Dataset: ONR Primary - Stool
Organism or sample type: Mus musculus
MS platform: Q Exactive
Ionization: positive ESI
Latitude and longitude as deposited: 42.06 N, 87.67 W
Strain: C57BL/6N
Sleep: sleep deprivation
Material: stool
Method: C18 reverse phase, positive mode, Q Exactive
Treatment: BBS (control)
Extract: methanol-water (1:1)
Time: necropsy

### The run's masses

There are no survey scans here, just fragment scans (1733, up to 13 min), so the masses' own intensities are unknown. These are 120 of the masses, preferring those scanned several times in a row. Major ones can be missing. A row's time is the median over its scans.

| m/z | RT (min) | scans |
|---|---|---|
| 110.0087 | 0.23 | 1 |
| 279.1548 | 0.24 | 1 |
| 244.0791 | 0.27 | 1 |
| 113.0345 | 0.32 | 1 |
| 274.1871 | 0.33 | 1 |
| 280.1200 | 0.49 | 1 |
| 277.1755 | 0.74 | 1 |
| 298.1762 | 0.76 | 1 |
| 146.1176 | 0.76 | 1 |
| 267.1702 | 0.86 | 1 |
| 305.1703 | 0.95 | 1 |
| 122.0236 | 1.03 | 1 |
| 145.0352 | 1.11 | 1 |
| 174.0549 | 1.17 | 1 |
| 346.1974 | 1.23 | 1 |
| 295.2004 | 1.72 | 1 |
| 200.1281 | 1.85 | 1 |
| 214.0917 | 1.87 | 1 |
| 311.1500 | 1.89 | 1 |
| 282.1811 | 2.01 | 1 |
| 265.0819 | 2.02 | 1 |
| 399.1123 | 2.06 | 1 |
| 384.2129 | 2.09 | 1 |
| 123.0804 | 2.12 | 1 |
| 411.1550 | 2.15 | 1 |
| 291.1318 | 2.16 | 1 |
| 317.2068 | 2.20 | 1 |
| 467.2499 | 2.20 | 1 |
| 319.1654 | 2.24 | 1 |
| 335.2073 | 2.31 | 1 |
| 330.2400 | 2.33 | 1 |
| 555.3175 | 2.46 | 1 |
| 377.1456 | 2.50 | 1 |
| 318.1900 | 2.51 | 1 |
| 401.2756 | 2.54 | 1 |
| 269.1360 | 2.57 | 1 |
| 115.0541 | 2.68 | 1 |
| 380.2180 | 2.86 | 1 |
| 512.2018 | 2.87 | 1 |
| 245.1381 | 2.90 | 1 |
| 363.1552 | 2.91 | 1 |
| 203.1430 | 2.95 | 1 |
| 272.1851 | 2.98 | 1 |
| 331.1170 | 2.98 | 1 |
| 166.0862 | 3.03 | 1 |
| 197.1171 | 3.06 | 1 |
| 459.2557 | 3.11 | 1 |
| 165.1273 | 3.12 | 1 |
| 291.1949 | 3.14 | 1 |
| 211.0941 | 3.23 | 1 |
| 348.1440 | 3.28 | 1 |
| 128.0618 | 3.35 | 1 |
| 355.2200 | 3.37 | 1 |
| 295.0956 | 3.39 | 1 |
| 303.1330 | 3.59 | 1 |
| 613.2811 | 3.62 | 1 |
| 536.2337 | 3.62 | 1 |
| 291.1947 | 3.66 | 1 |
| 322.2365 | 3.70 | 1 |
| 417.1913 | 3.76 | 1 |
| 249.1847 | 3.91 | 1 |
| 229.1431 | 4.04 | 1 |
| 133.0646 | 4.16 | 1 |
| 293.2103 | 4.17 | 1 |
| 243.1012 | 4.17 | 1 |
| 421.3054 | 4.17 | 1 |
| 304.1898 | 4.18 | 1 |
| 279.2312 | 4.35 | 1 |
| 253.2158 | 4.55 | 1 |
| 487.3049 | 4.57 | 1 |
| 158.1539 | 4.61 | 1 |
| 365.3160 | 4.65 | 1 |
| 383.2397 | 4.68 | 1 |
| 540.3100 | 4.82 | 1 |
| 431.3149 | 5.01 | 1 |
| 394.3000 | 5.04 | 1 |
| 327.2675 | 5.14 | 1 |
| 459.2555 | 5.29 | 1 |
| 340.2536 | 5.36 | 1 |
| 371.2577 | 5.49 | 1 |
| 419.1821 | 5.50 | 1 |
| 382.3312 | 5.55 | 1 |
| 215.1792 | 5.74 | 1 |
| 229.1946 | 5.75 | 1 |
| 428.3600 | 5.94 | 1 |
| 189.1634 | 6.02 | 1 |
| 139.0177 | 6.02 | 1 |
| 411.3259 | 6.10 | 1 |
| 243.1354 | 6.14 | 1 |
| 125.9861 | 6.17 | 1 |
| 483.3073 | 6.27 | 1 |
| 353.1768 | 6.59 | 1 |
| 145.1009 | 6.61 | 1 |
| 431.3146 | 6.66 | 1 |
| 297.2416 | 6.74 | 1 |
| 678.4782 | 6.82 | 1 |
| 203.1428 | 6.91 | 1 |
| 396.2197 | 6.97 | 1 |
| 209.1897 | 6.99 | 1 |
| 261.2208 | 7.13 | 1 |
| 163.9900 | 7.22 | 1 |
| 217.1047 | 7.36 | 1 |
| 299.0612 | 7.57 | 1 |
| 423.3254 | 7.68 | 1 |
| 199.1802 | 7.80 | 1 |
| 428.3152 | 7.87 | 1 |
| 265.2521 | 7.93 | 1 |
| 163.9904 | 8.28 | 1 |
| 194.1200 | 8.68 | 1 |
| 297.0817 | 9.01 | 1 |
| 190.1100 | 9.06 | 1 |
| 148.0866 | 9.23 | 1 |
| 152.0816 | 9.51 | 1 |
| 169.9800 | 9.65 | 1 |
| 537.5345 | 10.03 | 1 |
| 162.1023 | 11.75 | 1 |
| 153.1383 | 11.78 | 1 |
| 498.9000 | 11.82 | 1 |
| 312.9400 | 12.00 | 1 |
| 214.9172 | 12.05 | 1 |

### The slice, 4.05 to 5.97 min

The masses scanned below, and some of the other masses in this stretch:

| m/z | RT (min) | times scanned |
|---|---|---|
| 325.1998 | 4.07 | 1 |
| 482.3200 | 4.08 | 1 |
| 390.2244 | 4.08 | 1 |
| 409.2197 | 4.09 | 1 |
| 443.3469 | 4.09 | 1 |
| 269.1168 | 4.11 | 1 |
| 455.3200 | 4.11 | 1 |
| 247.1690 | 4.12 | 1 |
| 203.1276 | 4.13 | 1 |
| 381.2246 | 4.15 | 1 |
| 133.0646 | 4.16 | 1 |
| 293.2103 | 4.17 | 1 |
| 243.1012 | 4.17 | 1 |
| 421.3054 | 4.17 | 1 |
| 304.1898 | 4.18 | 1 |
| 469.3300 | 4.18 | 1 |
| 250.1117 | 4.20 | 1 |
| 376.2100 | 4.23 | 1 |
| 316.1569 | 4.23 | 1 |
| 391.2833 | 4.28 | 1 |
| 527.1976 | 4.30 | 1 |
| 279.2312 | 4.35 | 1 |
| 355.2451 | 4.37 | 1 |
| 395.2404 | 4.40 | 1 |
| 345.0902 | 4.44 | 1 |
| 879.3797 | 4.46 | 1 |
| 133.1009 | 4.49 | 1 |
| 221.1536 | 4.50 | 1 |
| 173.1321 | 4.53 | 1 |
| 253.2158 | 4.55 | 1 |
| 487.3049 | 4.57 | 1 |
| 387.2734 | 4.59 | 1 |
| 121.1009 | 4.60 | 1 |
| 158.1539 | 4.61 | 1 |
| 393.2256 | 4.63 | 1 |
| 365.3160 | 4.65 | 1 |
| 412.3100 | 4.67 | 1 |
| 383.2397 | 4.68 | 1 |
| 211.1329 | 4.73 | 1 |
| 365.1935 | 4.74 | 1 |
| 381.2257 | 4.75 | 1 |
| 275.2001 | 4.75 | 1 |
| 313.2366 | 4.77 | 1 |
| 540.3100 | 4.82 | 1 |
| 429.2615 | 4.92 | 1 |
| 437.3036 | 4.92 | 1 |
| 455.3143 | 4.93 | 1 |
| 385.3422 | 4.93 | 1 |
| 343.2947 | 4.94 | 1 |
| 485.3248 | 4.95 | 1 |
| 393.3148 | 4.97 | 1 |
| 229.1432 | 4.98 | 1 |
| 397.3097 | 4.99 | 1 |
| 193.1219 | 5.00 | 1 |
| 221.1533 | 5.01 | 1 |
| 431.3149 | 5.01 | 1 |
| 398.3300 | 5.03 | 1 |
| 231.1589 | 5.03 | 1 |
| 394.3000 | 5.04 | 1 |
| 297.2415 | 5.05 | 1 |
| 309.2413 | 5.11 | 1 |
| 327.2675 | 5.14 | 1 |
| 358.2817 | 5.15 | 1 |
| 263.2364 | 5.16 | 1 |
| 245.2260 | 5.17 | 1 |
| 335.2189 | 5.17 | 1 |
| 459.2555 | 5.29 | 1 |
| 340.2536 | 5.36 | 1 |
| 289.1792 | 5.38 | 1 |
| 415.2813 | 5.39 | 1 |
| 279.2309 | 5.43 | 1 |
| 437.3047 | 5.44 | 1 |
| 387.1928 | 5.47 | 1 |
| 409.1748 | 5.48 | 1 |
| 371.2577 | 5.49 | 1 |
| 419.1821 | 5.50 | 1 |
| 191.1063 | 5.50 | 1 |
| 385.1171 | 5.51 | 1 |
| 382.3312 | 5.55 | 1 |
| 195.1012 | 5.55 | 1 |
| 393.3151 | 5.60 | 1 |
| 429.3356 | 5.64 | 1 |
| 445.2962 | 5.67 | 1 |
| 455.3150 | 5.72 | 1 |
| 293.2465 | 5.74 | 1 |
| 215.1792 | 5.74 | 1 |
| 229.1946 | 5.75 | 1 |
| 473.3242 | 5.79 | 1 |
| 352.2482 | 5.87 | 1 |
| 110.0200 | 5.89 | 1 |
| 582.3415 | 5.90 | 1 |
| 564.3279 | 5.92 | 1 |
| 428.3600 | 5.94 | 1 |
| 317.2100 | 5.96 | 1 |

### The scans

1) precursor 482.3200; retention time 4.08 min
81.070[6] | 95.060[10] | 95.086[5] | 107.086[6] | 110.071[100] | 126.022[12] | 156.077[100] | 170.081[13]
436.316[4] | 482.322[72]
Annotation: Small ions: 170.081 C8H12NO3+, 156.077 C6H10N3O2+, 110.071 C5H8N3+, 107.086 C8H11+, 95.086 C7H11+, 95.060 C5H7N2+, 81.070 C6H9+. Often a marker: 110.071 (histidine immonium); isomers are possible. Formula candidates: C25H44N3O6+, score 0.25. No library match.

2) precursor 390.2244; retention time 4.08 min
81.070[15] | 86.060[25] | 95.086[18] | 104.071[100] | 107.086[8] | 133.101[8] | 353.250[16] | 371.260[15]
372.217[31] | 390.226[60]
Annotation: Tentative composition C20H33NNaO5+. A better scan would help confirm this. Estimated probability 0.74.
Peaks:
390.226 = C20H33NNaO5+ precursor
133.101 = C10H13+
107.086 = C8H11+
104.071 = C4H10NO2+
95.086 = C7H11+
86.060 = C4H8NO+
81.070 = C6H9+

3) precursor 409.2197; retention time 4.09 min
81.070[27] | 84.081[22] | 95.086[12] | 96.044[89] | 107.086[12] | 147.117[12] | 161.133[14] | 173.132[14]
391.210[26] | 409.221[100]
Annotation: Losses from the precursor: H2O to 391.210. Small ions: 173.132 C13H17+, 161.133 C12H17+, 147.117 C11H15+, 107.086 C8H11+, 96.044 C5H6NO+, 95.086 C7H11+, 84.081 C5H10N+, 81.070 C6H9+. Often a marker: 84.081 (lysine or pipecolate immonium); isomers are possible. Formula candidates: C21H28F3N4O+, score 0.20. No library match.

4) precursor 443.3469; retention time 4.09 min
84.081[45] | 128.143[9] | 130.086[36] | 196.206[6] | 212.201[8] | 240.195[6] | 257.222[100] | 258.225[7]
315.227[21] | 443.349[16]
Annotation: Tentative composition C24H47N2O5+. A better scan would help confirm this. Estimated probability 0.79.
Peaks:
443.349 = C24H47N2O5+ precursor
315.227 = C16H31N2O4+ (C8H16O lost)
257.222 = C14H29N2O2+ (C10H18O3 lost)
240.195 = C14H26NO2+
212.201 = C13H26NO+
196.206 = C13H26N+
130.086 = C6H12NO2+
128.143 = C8H18N+
84.081 = C5H10N+

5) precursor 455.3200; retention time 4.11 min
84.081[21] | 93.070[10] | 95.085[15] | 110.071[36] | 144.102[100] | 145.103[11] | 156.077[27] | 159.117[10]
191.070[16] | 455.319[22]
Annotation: Small ions: 159.117 C12H15+, 156.077 C6H10N3O2+, 144.102 C7H14NO2+, 110.071 C5H8N3+, 95.085 C7H11+, 93.070 C7H9+, 84.081 C5H10N+. Often a marker: 110.071 (histidine immonium), 84.081 (lysine or pipecolate immonium); isomers are possible. No formula scored well. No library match.

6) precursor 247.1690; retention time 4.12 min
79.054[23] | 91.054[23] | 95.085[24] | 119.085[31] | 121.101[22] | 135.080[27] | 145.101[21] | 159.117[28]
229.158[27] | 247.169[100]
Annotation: Losses from the precursor: H2O to 229.158. Small ions: 159.117 C12H15+, 145.101 C11H13+, 135.080 C9H11O+, 121.101 C9H13+, 119.085 C9H11+, 95.085 C7H11+, 91.054 C7H7+, 79.054 C6H7+. Often a marker: 91.054 (benzyl or tropylium); isomers are possible. No formula scored well. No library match.

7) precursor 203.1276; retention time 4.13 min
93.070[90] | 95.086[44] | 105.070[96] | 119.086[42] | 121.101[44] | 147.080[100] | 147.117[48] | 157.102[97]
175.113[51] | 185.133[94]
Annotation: Ion C10H19O4+, likely [M+H]+ of C10H18O4; structure open.

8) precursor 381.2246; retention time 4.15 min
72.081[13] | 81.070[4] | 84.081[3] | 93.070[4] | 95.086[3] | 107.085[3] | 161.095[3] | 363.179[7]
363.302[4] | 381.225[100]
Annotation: Small ions: 107.085 C8H11+, 95.086 C7H11+, 93.070 C7H9+, 84.081 C5H10N+, 81.070 C6H9+, 72.081 C4H10N+. Often a marker: 84.081 (lysine or pipecolate immonium); isomers are possible. No formula scored well. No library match.

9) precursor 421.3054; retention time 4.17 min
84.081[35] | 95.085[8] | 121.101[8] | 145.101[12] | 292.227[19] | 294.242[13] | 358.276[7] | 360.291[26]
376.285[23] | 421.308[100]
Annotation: Tentative composition C24H41N2O4+. Estimated probability 0.78.
Peaks:
421.308 = C24H41N2O4+ precursor
376.285 = C23H38NO3+ (CH3NO lost)
294.242 = C18H32NO2+ (C6H9NO2 lost)
292.227 = C18H30NO2+ (C6H11NO2 lost)
145.101 = C11H13+
121.101 = C9H13+
95.085 = C7H11+
84.081 = C5H10N+

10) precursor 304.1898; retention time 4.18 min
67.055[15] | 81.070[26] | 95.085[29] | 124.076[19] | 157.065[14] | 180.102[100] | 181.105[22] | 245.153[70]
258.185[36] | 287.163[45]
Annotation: Tentative composition C18H26NO3+. Possibly formed in the source. Estimated probability 0.75.
Peaks:
287.163 = C18H23O3+ (NH3 lost)
258.185 = C17H24NO+ (CH2O2 lost)
245.153 = C16H21O2+ (C2H5NO lost)
180.102 = C10H14NO2+ (C8H12O lost)
157.065 = C11H9O+ (C7H17NO2 lost)
124.076 = C7H10NO+ (C11H16O2 lost)
95.085 = C7H11+
81.070 = C6H9+
67.055 = C5H7+

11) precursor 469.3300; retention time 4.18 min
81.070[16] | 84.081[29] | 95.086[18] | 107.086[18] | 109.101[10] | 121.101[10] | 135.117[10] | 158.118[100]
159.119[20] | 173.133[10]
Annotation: Small ions: 173.133 C13H17+, 158.118 C8H16NO2+, 135.117 C10H15+, 121.101 C9H13+, 109.101 C8H13+, 107.086 C8H11+, 95.086 C7H11+, 84.081 C5H10N+, 81.070 C6H9+. Often a marker: 84.081 (lysine or pipecolate immonium); isomers are possible. Formula candidates: C22H49N2O6S+, score 0.37. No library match.

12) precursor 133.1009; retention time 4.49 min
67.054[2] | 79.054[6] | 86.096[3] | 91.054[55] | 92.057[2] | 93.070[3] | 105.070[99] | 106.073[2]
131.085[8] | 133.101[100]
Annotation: Ion formula C10H13+; adduct and structure open. Estimated probability 1.00.
Peaks:
133.101 = C10H13+ precursor
105.070 = C8H9+ (C2H4 lost)
91.054 = C7H7+ (C3H6 lost)
79.054 = C6H7+ (C4H6 lost)

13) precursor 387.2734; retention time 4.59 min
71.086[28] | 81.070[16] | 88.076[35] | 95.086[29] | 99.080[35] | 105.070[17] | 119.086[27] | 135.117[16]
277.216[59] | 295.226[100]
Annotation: Small ions: 135.117 C10H15+, 119.086 C9H11+, 105.070 C8H9+, 99.080 C6H11O+, 95.086 C7H11+, 88.076 C4H10NO+, 81.070 C6H9+, 71.086 C5H11+. No formula scored well. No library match.

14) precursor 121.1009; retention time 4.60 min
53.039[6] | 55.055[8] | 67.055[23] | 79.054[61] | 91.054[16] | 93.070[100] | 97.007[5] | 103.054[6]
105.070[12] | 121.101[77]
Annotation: Ion formula C9H13+; adduct and structure open. Estimated probability 1.00.
Peaks:
121.101 = C9H13+ precursor
105.070 = C8H9+ (CH4 lost)
93.070 = C7H9+ (C2H4 lost)
91.054 = C7H7+ (C2H6 lost)
79.054 = C6H7+ (C3H6 lost)
67.055 = C5H7+ (C4H6 lost)
55.055 = C4H7+ (C5H6 lost)
53.039 = C4H5+ (C5H8 lost)

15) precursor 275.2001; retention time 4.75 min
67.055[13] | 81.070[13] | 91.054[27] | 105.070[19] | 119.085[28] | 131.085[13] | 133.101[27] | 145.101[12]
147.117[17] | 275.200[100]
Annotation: Ion formula C18H27O2+; adduct and structure open. Estimated probability 1.00. Likely class: Fatty Acyls.
Peaks:
275.200 = C18H27O2+ precursor
147.117 = C11H15+ (C7H12O2 lost)
145.101 = C11H13+ (C7H14O2 lost)
133.101 = C10H13+ (C8H14O2 lost)
131.085 = C10H11+ (C8H16O2 lost)
119.085 = C9H11+ (C9H16O2 lost)
105.070 = C8H9+ (C10H18O2 lost)
91.054 = C7H7+ (C11H20O2 lost)
81.070 = C6H9+ (C12H18O2 lost)
67.055 = C5H7+

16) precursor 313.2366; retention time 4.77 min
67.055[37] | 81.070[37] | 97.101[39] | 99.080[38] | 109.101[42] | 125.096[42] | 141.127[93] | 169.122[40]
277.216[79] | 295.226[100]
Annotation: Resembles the [M+H-H2O]+ spectrum of FA 18:2;O3 (m/z 311.2217); the precursor differs by +H2. 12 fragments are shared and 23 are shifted. That gives C18H33O4+. The formula is firmer than the structure.
Peaks:
295.226 = C18H31O3+ (H2O lost)
277.216 = C18H29O2+ (2 H2O lost)
125.096 = C8H13O+ (C10H20O3 lost)
109.101 = C8H13+
99.080 = C6H11O+
97.101 = C7H13+
81.070 = C6H9+
67.055 = C5H7+

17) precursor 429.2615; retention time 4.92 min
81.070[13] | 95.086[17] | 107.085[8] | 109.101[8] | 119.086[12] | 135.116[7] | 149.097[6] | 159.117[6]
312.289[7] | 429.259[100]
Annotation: Ion C24H38NaO5+, likely [M+Na]+ of C24H38O5; structure open. Estimated probability 0.97. Likely class: Steroids and steroid derivatives.
Peaks:
429.259 = C24H38NaO5+ precursor
159.117 = C12H15+
149.097 = C10H13O+
135.116 = C10H15+
119.086 = C9H11+
109.101 = C8H13+
107.085 = C8H11+
95.086 = C7H11+
81.070 = C6H9+

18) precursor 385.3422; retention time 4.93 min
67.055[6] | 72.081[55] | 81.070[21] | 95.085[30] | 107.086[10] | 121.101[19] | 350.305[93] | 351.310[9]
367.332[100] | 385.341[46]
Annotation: Ion C22H45N2O3+, likely [M+H]+ of C22H44N2O3; structure open. Estimated probability 0.95.
Peaks:
385.341 = C22H45N2O3+ precursor
367.332 = C22H43N2O2+ (H2O lost)
350.305 = C22H40NO2+ (H2O + NH3 lost)
121.101 = C9H13+
107.086 = C8H11+
95.085 = C7H11+
81.070 = C6H9+
72.081 = C4H10N+
67.055 = C5H7+

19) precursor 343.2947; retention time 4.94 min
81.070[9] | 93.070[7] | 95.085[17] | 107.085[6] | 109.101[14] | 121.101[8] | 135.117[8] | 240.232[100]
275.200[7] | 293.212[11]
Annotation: C19H39N2O3, [M]+: Lauramidopropyl betaine or an isomer (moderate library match). C(CCC)CCCCCCCC(=O)NCCC[N+](C)(C)CC(=O)O The spectrum does not place double bonds or branches.
Peaks:
240.232 = C15H30NO+ (C4H9NO2 lost)
109.101 = C8H13+
95.085 = C7H11+

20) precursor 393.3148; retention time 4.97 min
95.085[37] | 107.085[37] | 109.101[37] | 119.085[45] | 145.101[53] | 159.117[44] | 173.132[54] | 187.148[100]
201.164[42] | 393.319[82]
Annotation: Formula candidates: C28H41O+, score 0.89. If C28H41O+: fragment formulas: 201.164 C15H21+, 187.148 C14H19+, 173.132 C13H17+, 159.117 C12H15+, 145.101 C11H13+, 119.085 C9H11+, 109.101 C8H13+, 107.085 C8H11+, 95.085 C7H11+. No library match.

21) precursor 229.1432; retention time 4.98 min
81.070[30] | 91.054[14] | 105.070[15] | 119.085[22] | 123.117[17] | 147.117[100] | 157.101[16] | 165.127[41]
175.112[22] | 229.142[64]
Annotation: Probably FA 12:2;O2, C12H20O4, as [M+H]+. Estimated probability 0.77.
Peaks:
229.142 = C12H21O4+ precursor
175.112 = C12H15O+ (3 H2O lost)
165.127 = C11H17O+ (CH2O2 + H2O lost)
157.101 = C12H13+
147.117 = C11H15+
123.117 = C9H15+ (C3H6O4 lost)
119.085 = C9H11+
105.070 = C8H9+
91.054 = C7H7+
81.070 = C6H9+ (C6H12O4 lost)

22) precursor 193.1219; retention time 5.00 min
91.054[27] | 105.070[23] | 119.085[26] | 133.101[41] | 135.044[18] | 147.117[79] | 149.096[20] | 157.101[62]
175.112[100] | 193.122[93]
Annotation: Elutes with scan 21, and together they fit one molecule, C12H20O4, as [M+H]+ there and [M+H-2H2O]+ here. That would make the ion C12H17O2+.
Peaks:
193.122 = C12H17O2+ precursor
175.112 = C12H15O+ (H2O lost)
157.101 = C12H13+ (2 H2O lost)
149.096 = C10H13O+ (C2H4O lost)
147.117 = C11H15+ (CH2O2 lost)
135.044 = C8H7O2+ (C4H10 lost)
133.101 = C10H13+ (C2H4O2 lost)
119.085 = C9H11+ (C3H6O2 lost)
105.070 = C8H9+ (C4H8O2 lost)
91.054 = C7H7+ (C5H10O2 lost)

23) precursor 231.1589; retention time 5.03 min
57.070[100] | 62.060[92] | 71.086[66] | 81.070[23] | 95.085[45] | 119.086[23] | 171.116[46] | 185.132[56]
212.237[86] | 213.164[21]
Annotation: Tentative composition C12H23O4+. Estimated probability 0.79.
Peaks:
119.086 = C9H11+
95.085 = C7H11+ (C5H12O4 lost)
81.070 = C6H9+ (C6H14O4 lost)
71.086 = C5H11+ (C7H12O4 lost)
57.070 = C4H9+ (C8H14O4 lost)

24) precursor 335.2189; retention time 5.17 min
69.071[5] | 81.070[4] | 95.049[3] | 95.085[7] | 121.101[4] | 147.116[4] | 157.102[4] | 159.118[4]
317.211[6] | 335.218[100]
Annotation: Ion formula C18H32NaO4+; adduct and structure open. This ion alone may not settle the call. Estimated probability 0.96.
Peaks:
335.218 = C18H32NaO4+ precursor
159.118 = C12H15+
157.102 = C12H13+
147.116 = C11H15+
121.101 = C9H13+
95.085 = C7H11+
95.049 = C6H7O+
81.070 = C6H9+
69.071 = C5H9+

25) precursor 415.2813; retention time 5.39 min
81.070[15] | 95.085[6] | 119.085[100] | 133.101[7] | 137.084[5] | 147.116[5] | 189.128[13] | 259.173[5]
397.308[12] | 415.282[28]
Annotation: Ion C24H40NaO4+, likely [M+Na]+ of C24H40O4; structure open. Estimated probability 0.95. Likely class: Steroids and steroid derivatives.
Peaks:
415.282 = C24H40NaO4+ precursor
189.128 = C13H17O+
147.116 = C11H15+
133.101 = C10H13+
119.085 = C9H11+
95.085 = C7H11+
81.070 = C6H9+

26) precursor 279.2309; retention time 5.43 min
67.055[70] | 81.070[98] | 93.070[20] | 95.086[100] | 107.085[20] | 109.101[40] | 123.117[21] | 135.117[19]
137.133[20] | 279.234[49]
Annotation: Ion formula C18H31O2+; adduct and structure open. Estimated probability 1.00. Likely class: Fatty Acyls.
Peaks:
279.234 = C18H31O2+ precursor
137.133 = C10H17+ (C8H14O2 lost)
135.117 = C10H15+ (C8H16O2 lost)
123.117 = C9H15+ (C9H16O2 lost)
109.101 = C8H13+ (C10H18O2 lost)
107.085 = C8H11+ (C10H20O2 lost)
95.086 = C7H11+ (C11H20O2 lost)
93.070 = C7H9+ (C11H22O2 lost)
81.070 = C6H9+ (C12H22O2 lost)
67.055 = C5H7+

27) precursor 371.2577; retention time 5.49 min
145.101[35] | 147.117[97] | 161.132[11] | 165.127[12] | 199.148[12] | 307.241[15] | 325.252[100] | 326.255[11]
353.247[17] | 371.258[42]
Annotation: Ion formula C24H35O3+; adduct and structure open. Estimated probability 1.00.
Peaks:
371.258 = C24H35O3+ precursor
353.247 = C24H33O2+ (H2O lost)
325.252 = C23H33O+ (CH2O2 lost)
307.241 = C23H31+ (CH2O2 + H2O lost)
199.148 = C15H19+ (C9H16O3 lost)
165.127 = C11H17O+
161.132 = C12H17+
147.117 = C11H15+
145.101 = C11H13+

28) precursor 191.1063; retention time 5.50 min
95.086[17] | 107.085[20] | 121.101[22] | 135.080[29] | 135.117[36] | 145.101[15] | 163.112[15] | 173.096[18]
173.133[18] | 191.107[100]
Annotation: Ion formula C12H15O2+; adduct and structure open. Estimated probability 1.00.
Peaks:
191.107 = C12H15O2+ precursor
173.096 = C12H13O+ (H2O lost)
163.112 = C11H15O+ (CO lost)
145.101 = C11H13+ (CH2O2 lost)
135.117 = C10H15+ (C2O2 lost)
135.080 = C9H11O+ (C3H4O lost)
121.101 = C9H13+ (C3H2O2 lost)
107.085 = C8H11+ (C4H4O2 lost)
95.086 = C7H11+ (C5H4O2 lost)

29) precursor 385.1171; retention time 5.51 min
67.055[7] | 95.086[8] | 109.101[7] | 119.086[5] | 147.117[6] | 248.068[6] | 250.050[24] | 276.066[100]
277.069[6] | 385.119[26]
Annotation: Ion C23H17N2O4+, likely [M+H]+ of C23H16N2O4; structure open. Estimated probability 0.86.
Peaks:
385.119 = C23H17N2O4+ precursor
276.066 = C17H10NO3+ (C6H7NO lost)
250.050 = C15H8NO3+ (C8H9NO lost)
67.055 = C5H7+
Possible structures for C23H16N2O4 [M+H]+ (probability):
O=C1C2=CN(c3ccc(O)cc3)C(=O)c3ccccc3NC2Oc2ccccc21 (0.11)
O=C1c2ccccc2NC(c2coc3ccccc3c2=O)N1c1ccccc1O (in silico) (0.04)
none of these (0.85)

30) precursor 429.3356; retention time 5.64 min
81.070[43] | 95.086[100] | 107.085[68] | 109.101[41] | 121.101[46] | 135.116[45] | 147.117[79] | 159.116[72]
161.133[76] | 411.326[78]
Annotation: Ion formula C28H45O3+; adduct and structure open. Estimated probability 1.00.
Peaks:
411.326 = C28H43O2+ (H2O lost)
161.133 = C12H17+
159.116 = C12H15+
147.117 = C11H15+
135.116 = C10H15+
121.101 = C9H13+
109.101 = C8H13+
107.085 = C8H11+
95.086 = C7H11+
81.070 = C6H9+

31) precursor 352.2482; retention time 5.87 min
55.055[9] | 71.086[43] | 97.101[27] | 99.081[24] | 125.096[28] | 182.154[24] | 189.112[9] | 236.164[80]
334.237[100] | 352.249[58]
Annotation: Ion formula C20H34NO4+; adduct and structure open. Estimated probability 0.99. Likely class: Fatty Acyls.
Peaks:
352.249 = C20H34NO4+ precursor
334.237 = C20H32NO3+ (H2O lost)
236.164 = C14H22NO2+ (C6H12O2 lost)
189.112 = C9H17O4+ (C11H17N lost)
182.154 = C11H20NO+ (C9H14O3 lost)
125.096 = C8H13O+
99.081 = C6H11O+
97.101 = C7H13+
71.086 = C5H11+
55.055 = C4H7+

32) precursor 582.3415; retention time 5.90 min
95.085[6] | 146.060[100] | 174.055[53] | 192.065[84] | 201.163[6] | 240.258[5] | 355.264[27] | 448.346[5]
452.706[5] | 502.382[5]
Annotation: Ion C34H48NO7+, likely [M+H]+ of C34H47NO7; structure open. Estimated probability 0.95.
Peaks:
355.264 = C24H35O2+
201.163 = C15H21+
192.065 = C10H10NO3+
174.055 = C10H8NO2+
146.060 = C9H8NO+
95.085 = C7H11+
Possible structures for C34H47NO7 [M+H]+ (probability):
CC(CCC(=O)O)C1CCC2C3C(O)CC4CC(OC(=O)CC5C(=O)Nc6ccccc65)CCC4(C)C3CC(O)C12C (in silico) (0.17)
none of these (0.83)

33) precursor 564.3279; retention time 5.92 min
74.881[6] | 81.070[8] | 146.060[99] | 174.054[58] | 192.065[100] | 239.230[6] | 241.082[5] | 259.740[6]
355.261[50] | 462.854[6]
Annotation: Ion C34H46NO6+, likely [M+H]+ of C34H45NO6; structure open. Estimated probability 0.93. Likely class: Steroids and steroid derivatives.
Peaks:
192.065 = C10H10NO3+
174.054 = C10H8NO2+
146.060 = C9H8NO+
81.070 = C6H9+
Possible structures for C34H45NO6 [M+H]+ (probability):
CC(CCC(=O)O)C1CCC2C3C(=O)CC4CC(OC(=O)CC5C(=O)Nc6ccccc65)CCC4(C)C3CCC12C (in silico) (0.14)
CC(CCC(=O)O)C1CCC2C3CCC4CC(OC(=O)CC5C(=O)Nc6ccccc65)CCC4(C)C3CC(=O)C12C (in silico) (0.05)
none of these (0.81)

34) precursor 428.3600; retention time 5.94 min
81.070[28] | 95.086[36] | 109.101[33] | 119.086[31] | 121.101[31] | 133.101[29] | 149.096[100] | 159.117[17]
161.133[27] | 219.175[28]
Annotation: Ion formula C29H47O2+; adduct and structure open. The selected precursor is its M+1 isotope peak. Estimated probability 0.94.

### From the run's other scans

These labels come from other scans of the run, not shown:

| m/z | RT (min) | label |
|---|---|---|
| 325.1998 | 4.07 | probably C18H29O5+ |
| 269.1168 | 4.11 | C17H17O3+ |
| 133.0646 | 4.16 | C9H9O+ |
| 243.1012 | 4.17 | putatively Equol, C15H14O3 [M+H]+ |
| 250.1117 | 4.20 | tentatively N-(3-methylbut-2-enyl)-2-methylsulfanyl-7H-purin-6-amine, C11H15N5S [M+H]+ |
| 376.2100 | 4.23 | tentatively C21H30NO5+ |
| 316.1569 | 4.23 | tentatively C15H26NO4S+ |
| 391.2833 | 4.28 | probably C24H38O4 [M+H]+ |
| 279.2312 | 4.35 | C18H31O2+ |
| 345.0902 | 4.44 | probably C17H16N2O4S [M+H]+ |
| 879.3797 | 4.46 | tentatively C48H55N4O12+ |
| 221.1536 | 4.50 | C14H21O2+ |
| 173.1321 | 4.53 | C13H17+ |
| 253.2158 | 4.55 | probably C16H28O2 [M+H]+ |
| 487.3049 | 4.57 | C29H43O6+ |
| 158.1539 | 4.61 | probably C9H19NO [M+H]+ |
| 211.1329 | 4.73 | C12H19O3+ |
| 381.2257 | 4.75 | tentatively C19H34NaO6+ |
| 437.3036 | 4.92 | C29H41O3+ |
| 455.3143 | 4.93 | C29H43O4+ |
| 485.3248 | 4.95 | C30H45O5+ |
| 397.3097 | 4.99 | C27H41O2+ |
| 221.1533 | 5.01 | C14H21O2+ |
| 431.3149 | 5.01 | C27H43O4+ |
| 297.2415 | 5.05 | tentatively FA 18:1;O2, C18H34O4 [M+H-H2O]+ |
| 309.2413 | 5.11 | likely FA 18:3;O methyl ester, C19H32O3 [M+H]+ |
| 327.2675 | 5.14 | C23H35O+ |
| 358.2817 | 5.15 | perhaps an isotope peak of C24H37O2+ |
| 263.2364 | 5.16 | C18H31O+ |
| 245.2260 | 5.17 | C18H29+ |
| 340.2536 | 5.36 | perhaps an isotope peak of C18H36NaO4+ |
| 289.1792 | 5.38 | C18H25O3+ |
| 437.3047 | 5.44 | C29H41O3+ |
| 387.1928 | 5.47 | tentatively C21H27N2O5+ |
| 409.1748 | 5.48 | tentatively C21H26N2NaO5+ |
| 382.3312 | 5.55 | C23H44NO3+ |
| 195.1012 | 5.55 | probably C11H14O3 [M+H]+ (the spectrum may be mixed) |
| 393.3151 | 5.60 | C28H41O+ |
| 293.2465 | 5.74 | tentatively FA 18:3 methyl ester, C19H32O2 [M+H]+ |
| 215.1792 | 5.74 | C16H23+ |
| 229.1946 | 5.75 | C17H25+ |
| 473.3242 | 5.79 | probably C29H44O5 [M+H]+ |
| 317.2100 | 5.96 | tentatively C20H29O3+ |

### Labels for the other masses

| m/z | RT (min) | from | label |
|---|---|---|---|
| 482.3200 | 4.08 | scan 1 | unknown |
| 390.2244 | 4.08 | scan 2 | tentatively C20H33NNaO5+ |
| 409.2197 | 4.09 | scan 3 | unknown |
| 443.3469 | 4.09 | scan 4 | tentatively C24H47N2O5+ |
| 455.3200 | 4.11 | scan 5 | unknown |
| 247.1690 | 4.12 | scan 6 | unknown |
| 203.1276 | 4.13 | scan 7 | probably C10H18O4 [M+H]+ |
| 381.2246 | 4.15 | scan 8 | unknown |
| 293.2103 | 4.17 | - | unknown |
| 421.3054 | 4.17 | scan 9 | tentatively C24H41N2O4+ |
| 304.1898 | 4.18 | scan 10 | tentatively C18H26NO3+ |
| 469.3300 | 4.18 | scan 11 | unknown |
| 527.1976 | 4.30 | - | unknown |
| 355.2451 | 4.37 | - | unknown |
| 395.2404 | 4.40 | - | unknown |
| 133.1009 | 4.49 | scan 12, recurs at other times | C10H13+ (perhaps background, or a peak's tail) |
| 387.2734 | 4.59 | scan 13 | unknown |
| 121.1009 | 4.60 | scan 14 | C9H13+ |
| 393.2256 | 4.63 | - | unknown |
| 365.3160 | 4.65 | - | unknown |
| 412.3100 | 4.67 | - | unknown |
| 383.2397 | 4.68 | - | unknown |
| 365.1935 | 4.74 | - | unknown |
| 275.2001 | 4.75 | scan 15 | C18H27O2+ |
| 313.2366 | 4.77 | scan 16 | C18H33O4+ |
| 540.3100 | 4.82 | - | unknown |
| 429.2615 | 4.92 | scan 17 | probably C24H38O5 [M+Na]+ |
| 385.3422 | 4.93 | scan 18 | probably C22H44N2O3 [M+H]+ |
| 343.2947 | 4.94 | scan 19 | tentatively Lauramidopropyl betaine or an isomer, C19H39N2O3 [M]+, usually a lab contaminant |
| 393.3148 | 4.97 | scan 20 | unknown |
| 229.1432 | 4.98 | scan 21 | likely FA 12:2;O2, C12H20O4 [M+H]+ |
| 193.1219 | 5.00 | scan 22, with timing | probably [M+H-2H2O]+ of the molecule that gives 229.1432 (likely FA 12:2;O2) |
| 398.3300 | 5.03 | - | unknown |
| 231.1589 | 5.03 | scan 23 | tentatively C12H23O4+ |
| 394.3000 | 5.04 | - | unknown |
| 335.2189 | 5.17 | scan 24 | probably C18H32NaO4+ |
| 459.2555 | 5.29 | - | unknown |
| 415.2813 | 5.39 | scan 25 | probably C24H40O4 [M+Na]+ |
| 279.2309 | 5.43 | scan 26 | C18H31O2+ |
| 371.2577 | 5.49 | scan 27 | C24H35O3+ |
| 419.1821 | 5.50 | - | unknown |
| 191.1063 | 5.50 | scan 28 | C12H15O2+ |
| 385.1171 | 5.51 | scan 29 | probably C23H16N2O4 [M+H]+ |
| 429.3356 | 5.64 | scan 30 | C28H45O3+ |
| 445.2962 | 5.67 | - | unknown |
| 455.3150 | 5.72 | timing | probably [M+H-H2O]+ of the molecule that gives 473.3242 (C29H44O5) |
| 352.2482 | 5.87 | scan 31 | C20H34NO4+ |
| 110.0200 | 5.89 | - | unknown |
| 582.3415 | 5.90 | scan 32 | probably C34H47NO7 [M+H]+ |
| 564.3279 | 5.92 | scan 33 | probably C34H45NO6 [M+H]+ |
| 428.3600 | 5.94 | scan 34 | perhaps an isotope peak of C29H47O2+ |

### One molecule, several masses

- At 4.98 min, 2 masses probably come from one molecule, likely FA 12:2;O2 (C12H20O4): 229.1432 [M+H]+ and 193.1219 [M+H-2H2O]+.
- At 5.79 min, 2 masses probably come from one molecule, C29H44O5: 473.3242 [M+H]+ and 455.3150 [M+H-H2O]+.